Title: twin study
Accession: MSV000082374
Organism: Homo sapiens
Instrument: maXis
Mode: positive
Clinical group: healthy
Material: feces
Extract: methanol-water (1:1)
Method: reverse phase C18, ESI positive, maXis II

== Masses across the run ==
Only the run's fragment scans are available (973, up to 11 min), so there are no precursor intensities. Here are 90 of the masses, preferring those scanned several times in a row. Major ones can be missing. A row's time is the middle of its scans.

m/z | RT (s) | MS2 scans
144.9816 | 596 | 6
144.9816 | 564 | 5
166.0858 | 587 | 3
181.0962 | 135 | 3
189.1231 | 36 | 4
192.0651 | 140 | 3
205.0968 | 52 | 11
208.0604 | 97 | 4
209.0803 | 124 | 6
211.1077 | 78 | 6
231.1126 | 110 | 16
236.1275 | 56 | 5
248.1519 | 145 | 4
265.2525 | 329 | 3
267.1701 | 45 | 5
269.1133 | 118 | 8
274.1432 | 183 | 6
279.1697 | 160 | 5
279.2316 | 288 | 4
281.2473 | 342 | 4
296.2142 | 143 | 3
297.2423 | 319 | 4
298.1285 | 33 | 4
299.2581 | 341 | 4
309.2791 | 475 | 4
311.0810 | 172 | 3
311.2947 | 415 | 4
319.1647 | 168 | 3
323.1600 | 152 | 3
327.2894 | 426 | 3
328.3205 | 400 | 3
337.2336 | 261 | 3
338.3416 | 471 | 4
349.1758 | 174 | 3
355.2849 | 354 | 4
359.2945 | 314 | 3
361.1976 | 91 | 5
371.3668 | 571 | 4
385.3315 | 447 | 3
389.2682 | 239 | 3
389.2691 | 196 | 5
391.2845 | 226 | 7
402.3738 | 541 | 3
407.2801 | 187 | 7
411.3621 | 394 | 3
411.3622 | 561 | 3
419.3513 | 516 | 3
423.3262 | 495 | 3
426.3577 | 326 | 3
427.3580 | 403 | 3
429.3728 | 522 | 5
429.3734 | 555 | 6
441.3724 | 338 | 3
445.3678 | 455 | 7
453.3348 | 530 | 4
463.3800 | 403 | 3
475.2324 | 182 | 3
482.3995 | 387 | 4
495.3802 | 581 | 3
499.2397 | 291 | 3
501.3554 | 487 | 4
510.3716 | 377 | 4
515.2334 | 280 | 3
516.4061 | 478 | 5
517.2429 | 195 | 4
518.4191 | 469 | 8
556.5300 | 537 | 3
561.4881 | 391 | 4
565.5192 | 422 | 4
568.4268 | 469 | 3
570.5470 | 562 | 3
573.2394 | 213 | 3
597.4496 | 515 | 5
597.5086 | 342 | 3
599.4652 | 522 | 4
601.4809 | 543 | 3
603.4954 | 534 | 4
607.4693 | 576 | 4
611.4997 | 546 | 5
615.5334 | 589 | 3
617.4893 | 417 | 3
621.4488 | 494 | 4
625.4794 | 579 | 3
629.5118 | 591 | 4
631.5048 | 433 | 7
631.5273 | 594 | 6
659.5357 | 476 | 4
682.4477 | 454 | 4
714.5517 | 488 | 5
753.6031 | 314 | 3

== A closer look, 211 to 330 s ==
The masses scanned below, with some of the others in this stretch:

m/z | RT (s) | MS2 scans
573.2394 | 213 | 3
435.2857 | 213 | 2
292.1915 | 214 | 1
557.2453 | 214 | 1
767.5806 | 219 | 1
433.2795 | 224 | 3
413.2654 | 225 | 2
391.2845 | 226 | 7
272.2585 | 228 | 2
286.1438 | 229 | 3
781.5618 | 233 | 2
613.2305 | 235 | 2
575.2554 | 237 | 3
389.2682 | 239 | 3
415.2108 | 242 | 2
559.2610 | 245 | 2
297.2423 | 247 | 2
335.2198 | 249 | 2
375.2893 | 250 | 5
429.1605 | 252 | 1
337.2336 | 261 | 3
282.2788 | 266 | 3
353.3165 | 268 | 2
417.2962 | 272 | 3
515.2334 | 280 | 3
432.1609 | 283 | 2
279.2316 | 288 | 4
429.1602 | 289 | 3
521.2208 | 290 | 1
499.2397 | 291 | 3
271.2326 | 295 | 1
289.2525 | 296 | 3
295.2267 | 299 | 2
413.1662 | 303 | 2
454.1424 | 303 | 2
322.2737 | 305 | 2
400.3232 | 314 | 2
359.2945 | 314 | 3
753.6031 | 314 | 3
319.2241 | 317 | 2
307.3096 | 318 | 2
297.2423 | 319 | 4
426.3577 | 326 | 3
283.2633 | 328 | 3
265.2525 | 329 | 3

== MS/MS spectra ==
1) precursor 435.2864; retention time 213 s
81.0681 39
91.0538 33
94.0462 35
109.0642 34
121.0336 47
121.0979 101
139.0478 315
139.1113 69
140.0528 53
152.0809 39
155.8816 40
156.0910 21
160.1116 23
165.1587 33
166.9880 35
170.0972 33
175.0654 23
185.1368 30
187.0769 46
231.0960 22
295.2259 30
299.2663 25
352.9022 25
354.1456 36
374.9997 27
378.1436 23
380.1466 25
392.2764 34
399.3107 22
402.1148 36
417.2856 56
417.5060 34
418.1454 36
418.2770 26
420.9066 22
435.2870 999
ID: Small ions: 160.1116 C11H14N+, 152.0809 C7H10N3O+, 139.1113 C9H15O+, 109.0642 C7H9O+, 91.0538 C7H7+. No formula scored well. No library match.

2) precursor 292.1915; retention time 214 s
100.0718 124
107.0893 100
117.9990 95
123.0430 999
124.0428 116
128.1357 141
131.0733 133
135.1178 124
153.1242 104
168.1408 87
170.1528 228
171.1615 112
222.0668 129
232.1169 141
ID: Small ions: 170.1528 C10H20NO+. Candidate ion formulas, none certain: C17H26NO3+ 0.36. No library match.

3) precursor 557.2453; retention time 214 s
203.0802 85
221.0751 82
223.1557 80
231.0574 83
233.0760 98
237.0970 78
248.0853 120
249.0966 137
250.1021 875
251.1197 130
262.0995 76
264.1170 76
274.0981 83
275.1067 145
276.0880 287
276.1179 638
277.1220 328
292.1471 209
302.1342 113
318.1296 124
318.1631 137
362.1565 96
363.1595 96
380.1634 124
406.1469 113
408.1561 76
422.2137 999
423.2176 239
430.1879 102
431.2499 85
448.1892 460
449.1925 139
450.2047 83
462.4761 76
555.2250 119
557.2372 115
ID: Ion C33H34FN2O5+, likely [M+H]+ of C33H33FN2O5; structure open. Confidence 0.90. Class: Pyrroles.
Peak assignments: 557.2372 = precursor; 422.2137 = C29H27FN2+•; 408.1561 = C27H22NO3+; 406.1469 = C27H19FN2O+•; 363.1595 = C20H24FO5+; 318.1631 = C22H21FN+; 292.1471 = C20H19FN+; 276.1179 = C19H15FN+; 276.0880 = C17H12N2O2+•; 275.1067 = C16H16FO3+; 264.1170 = C18H15FN+; 250.1021 = C17H13FN+; 248.0853 = C17H11FN+; 233.0760 = C17H10F+; 221.0751 = C16H10F+; 203.0802 = C11H11N2O2+

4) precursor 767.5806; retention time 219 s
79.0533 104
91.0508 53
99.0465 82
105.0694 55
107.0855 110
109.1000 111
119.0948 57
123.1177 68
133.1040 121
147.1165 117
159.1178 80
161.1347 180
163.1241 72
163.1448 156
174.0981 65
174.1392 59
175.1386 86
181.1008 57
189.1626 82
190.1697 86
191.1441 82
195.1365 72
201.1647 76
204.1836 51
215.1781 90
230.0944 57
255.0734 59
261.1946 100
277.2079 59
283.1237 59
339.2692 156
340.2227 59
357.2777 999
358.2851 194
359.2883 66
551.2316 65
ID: Tentatively CC(CCC(=O)OC1CCC2(C)C(C1)CC(O)C1C2CCC2(C)C(C(C)CCC(=O)O)CCC12)C1CCC2C3C(O)CC4CC(O)CCC4(C)C3CCC12C or a related isomer (C48H78O7, [M+H]+). Confidence 0.50. Class: Steroids and steroid derivatives.
Peak assignments: 358.2851 = C24H38O2+•; 357.2777 = C24H37O2+; 215.1781 = C16H23+; 195.1365 = C12H19O2+; 189.1626 = C14H21+; 181.1008 = C14H13+; 147.1165 = C11H15+; 109.1000 = C8H13+; 107.0855 = C8H11+; 105.0694 = C8H9+; 79.0533 = C6H7+
Candidates for C48H78O7 [M+H]+, with the chance of each: CC(CCC(=O)OC1CCC2(C)C(C1)CC(O)C1C2CCC2(C)C(C(C)CCC(=O)O)CCC12)C1CCC2C3C(O)CC4CC(O)CCC4(C)C3CCC12C, p=10%; CC(CCC(=O)OC1CCC2(C)C(CCC3C2CC(O)C2(C)C(C(C)CCC(=O)O)CCC32)C1)C1CCC2C3CCC4CC(O)CCC4(C)C3CC(O)C12C, p=4%; none of these, p=86%

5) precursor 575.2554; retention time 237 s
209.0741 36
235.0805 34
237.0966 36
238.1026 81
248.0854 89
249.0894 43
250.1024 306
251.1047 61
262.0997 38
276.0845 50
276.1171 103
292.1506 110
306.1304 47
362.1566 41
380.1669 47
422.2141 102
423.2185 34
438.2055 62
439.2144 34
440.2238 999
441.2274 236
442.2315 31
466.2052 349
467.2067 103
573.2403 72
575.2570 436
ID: Composition C33H36FN2O6+; not identified further. Confidence 1.00. Class: Pyrroles.
Peak assignments: 575.2570 = precursor; 422.2141 = C29H27FN2+•; 276.1171 = C19H15FN+; 276.0845 = C14H14NO5+; 250.1024 = C17H13FN+; 248.0854 = C17H11FN+

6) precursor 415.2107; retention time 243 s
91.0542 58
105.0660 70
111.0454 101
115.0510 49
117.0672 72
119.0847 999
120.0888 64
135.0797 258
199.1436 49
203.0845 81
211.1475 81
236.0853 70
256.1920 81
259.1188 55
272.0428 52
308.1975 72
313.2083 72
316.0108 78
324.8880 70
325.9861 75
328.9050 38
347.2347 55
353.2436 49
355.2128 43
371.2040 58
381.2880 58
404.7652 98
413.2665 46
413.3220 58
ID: Composition C24H31O6+; not identified further. Confidence 0.96.
Peak assignments: 211.1475 = C16H19+; 203.0845 = C16H11+; 135.0797 = C9H11O+; 119.0847 = C9H11+; 91.0542 = C7H7+

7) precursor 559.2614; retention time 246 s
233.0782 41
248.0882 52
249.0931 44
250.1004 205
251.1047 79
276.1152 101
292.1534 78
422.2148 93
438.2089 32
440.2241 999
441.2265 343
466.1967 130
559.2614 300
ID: Ion C33H36FN2O5+, likely [M+H]+ of C33H35FN2O5; structure open. Confidence 0.95. Class: Pyrroles.
Peak assignments: 559.2614 = precursor; 276.1152 = C16H17FO3+•

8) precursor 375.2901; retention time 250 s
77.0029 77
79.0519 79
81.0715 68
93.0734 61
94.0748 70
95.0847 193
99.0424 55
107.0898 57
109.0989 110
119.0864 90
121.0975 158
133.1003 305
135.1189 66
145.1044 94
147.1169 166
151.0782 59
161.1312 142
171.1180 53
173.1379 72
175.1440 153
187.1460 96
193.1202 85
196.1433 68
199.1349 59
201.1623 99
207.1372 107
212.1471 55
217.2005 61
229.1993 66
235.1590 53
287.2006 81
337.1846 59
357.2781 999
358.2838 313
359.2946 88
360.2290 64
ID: Composition C24H39O3+; not identified further. Confidence 0.98. Class: Steroids and steroid derivatives.
Peak assignments: 357.2781 = C24H37O2+ loss of H2O; 207.1372 = C13H19O2+; 201.1623 = C15H21+; 161.1312 = C12H17+; 147.1169 = C11H15+; 133.1003 = C10H13+; 95.0847 = C7H11+

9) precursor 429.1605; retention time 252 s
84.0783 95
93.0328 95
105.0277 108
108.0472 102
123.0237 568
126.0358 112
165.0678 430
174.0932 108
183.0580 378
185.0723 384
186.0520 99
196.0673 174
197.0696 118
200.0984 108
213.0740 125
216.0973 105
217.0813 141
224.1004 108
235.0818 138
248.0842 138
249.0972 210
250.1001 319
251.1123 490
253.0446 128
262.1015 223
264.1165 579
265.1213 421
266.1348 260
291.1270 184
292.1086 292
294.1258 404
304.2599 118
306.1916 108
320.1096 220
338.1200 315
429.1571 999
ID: Neutral losses: C6H12O6 to 249.0972. Small ions: 93.0328 C6H5O+. No formula scored well. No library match.

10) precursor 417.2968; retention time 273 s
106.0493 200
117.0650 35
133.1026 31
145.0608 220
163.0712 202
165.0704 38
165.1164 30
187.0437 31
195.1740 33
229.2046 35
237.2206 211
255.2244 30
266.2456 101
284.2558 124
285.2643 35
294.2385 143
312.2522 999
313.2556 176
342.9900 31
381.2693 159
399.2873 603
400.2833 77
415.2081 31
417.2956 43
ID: Ion C21H41N2O6+, likely [M+H]+ of C21H40N2O6; structure open. Confidence 0.96. Class: Carboxylic acids and derivatives.
Peak assignments: 417.2956 = precursor; 312.2522 = C18H34NO3+; 266.2456 = C17H32NO+; 237.2206 = C16H29O+; 163.0712 = C5H11N2O4+; 145.0608 = C5H9N2O3+; 106.0493 = C3H8NO3+
Candidates for C21H40N2O6 [M+H]+, with the chance of each: CCCCCCCCCCCCCC(O)CC(=O)NCC(=O)NC(CO)C(=O)O (in silico), p=20%; CC(C)CCCCCCCCCCC(O)CC(=O)NCC(=O)NC(CO)C(=O)O (in silico), p=4%; none of these, p=76%

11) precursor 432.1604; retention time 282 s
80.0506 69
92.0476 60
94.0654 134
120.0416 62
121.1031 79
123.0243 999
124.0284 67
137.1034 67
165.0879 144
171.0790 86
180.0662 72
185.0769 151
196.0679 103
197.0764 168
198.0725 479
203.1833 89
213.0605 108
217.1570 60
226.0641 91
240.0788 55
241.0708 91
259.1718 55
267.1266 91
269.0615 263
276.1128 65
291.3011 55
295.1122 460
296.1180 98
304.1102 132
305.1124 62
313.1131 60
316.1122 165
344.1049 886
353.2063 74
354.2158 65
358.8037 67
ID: Best ion formula, uncertain: C26H23FNO4+. Confidence 0.67.
Peak assignments: 344.1049 = C25H14NO+; 316.1122 = C21H15FNO+; 304.1102 = C23H14N+; 295.1122 = C19H16FO2+; 240.0788 = C18H10N+; 196.0679 = C14H9F+•; 180.0662 = C6H11FNO4+; 171.0790 = C12H11O+; 123.0243 = C7H4FO+; 80.0506 = C2H7FNO+
Candidates, with the chance of each: CC(C)C(=O)C1(C(=O)Nc2ccccc2)OC1(C(=O)c1ccc(F)cc1)c1ccccc1 as [M+H]+, p=27%; CC(C)C1(O)OC(O)(c2ccc(F)cc2)C2(c3ccccc3)OC12C(=O)Nc1ccccc1 as [M+H-H2O]+, p=4%; none of these, p=69%

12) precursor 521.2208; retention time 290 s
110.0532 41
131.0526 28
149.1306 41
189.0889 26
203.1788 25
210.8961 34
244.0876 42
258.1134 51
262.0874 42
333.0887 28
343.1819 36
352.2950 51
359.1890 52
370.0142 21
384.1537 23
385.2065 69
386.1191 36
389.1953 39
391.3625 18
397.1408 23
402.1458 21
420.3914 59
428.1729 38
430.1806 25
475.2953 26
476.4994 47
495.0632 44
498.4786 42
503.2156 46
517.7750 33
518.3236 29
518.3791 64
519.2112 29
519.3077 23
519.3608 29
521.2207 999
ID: Composition C31H31FN2NaO3+; not identified further. Another ion of the same compound would help confirm this.

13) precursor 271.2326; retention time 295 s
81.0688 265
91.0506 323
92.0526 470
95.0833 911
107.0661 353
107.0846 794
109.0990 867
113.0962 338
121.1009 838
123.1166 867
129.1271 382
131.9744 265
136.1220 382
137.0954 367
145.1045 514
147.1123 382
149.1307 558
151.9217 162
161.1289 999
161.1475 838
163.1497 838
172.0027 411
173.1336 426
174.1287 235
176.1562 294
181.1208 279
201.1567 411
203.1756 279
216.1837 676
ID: No formula scored well. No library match.

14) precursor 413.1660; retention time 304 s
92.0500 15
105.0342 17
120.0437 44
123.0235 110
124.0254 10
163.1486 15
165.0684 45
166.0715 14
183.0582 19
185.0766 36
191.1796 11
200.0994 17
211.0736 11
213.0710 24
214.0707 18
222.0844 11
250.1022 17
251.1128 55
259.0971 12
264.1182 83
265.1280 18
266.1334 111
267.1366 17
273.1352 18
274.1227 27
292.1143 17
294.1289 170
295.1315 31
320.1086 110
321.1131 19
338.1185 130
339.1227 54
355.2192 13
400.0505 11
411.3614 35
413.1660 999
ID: Neutral losses: C6H10O5 to 251.1128. No formula scored well. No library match.

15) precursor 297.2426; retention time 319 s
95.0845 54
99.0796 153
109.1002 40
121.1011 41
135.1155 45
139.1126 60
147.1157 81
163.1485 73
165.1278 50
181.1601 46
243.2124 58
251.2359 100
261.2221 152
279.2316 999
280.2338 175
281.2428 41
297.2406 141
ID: Ion C18H33O3+, likely [M+H]+ of C18H32O3; structure open. Confidence 0.86.
Peak assignments: 297.2406 = precursor; 279.2316 = C18H31O2+ loss of H2O; 251.2359 = C17H31O+ loss of CH2O2; 147.1157 = C11H15+; 135.1155 = C10H15+; 121.1011 = C9H13+; 109.1002 = C8H13+; 99.0796 = C6H11O+; 95.0845 = C7H11+

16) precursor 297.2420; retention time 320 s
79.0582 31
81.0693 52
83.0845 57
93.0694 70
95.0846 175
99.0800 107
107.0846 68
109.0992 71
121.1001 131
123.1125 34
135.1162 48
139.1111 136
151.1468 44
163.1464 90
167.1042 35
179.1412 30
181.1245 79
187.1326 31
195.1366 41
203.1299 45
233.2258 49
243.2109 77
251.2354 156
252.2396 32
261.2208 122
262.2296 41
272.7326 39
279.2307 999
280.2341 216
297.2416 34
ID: Ion C18H33O3+, likely [M+H]+ of C18H32O3; structure open. Confidence 0.87.
Peak assignments: 297.2416 = precursor; 279.2307 = C18H31O2+ loss of H2O; 261.2208 = C18H29O+ loss of 2 H2O; 251.2354 = C17H31O+ loss of CH2O2; 233.2258 = C17H29+ loss of CH2O2 + H2O; 195.1366 = C12H19O2+; 163.1464 = C12H19+; 151.1468 = C11H19+; 139.1111 = C9H15O+; 135.1162 = C10H15+; 121.1001 = C9H13+; 107.0846 = C8H11+; 99.0800 = C6H11O+; 95.0846 = C7H11+; 93.0694 = C7H9+; 83.0845 = C6H11+; 81.0693 = C6H9+

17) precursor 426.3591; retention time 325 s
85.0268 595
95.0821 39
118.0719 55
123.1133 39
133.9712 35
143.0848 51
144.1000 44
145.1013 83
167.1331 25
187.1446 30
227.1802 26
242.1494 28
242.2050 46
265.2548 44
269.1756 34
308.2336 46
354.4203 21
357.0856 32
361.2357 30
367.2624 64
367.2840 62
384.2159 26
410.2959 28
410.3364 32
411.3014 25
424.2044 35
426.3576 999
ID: acylcarnitine; CAR 18:1; C25H47NO4; [M+H]+.
Peak assignments: 426.3576 = precursor; 145.1013 = C11H13+; 143.0848 = C11H11+

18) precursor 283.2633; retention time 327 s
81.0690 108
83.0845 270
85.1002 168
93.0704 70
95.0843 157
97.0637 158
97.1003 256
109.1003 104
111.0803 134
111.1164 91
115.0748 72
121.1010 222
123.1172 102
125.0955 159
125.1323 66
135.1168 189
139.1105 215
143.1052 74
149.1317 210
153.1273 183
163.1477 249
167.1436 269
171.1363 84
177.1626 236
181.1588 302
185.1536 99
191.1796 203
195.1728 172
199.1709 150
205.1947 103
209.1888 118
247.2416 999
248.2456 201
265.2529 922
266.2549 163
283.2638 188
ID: Composition C18H35O2+; not identified further. Confidence 1.00.
Peak assignments: 283.2638 = precursor; 247.2416 = C18H31+ loss of 2 H2O; 209.1888 = C14H25O+ loss of C4H10O; 205.1947 = C15H25+; 195.1728 = C13H23O+ loss of C5H12O; 185.1536 = C11H21O2+ loss of C7H14; 171.1363 = C10H19O2+; 153.1273 = C10H17O+; 149.1317 = C11H17+; 143.1052 = C8H15O2+; 139.1105 = C9H15O+; 135.1168 = C10H15+; 125.1323 = C9H17+; 125.0955 = C8H13O+; 121.1010 = C9H13+; 115.0748 = C6H11O2+; 111.1164 = C8H15+; 111.0803 = C7H11O+; 109.1003 = C8H13+; 97.1003 = C7H13+; 97.0637 = C6H9O+; 95.0843 = C7H11+; 85.1002 = C6H13+; 83.0845 = C6H11+; 81.0690 = C6H9+

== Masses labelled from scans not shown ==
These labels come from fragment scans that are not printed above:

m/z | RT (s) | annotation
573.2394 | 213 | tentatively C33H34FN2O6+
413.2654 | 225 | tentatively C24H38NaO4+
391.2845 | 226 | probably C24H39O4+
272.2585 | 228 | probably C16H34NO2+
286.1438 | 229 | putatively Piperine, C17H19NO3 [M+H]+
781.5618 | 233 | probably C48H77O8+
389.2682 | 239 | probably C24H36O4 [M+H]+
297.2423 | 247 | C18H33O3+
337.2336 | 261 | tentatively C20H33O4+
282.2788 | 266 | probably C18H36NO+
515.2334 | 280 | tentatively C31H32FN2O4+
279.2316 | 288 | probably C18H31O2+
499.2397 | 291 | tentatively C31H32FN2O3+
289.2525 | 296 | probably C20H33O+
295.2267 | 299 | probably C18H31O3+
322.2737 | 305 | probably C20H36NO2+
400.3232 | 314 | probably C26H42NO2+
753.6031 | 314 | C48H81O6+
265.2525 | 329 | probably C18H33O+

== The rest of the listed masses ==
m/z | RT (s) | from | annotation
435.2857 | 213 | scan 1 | unknown
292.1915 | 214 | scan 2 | unknown
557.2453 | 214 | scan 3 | probably C33H33FN2O5 [M+H]+
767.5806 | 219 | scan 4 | tentatively CC(CCC(=O)OC1CCC2(C)C(C1)CC(O)C1C2CCC2(C)C(C(C)CCC(=O)O)CCC12)C1CCC2C3C(O)CC4CC(O)CCC4(C)C3CCC12C or an isomer, C48H78O7 [M+H]+
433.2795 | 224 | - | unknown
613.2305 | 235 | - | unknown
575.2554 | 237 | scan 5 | C33H36FN2O6+
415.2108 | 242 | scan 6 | C24H31O6+
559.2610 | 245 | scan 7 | probably C33H35FN2O5 [M+H]+
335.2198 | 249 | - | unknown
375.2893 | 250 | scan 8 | C24H39O3+
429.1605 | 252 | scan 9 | unknown
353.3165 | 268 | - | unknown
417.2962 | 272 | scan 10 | probably C21H40N2O6 [M+H]+
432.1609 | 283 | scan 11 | tentatively C26H23FNO4+
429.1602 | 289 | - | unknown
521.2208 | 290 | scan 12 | probably C31H31FN2NaO3+
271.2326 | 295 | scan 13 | unknown
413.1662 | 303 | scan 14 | unknown
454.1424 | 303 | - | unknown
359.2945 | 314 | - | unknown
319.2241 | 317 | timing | probably [M+Na]+ of the molecule that gives 297.2423 (C18H32O3)
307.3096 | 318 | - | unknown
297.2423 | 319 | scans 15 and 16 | probably C18H32O3 [M+H]+
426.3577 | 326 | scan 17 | CAR 18:1, C25H47NO4 [M+H]+
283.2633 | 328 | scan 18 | C18H35O2+

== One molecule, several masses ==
- At 319 s, 2 masses probably come from one molecule, C18H32O3: 297.2423 [M+H]+ and 319.2241 [M+Na]+.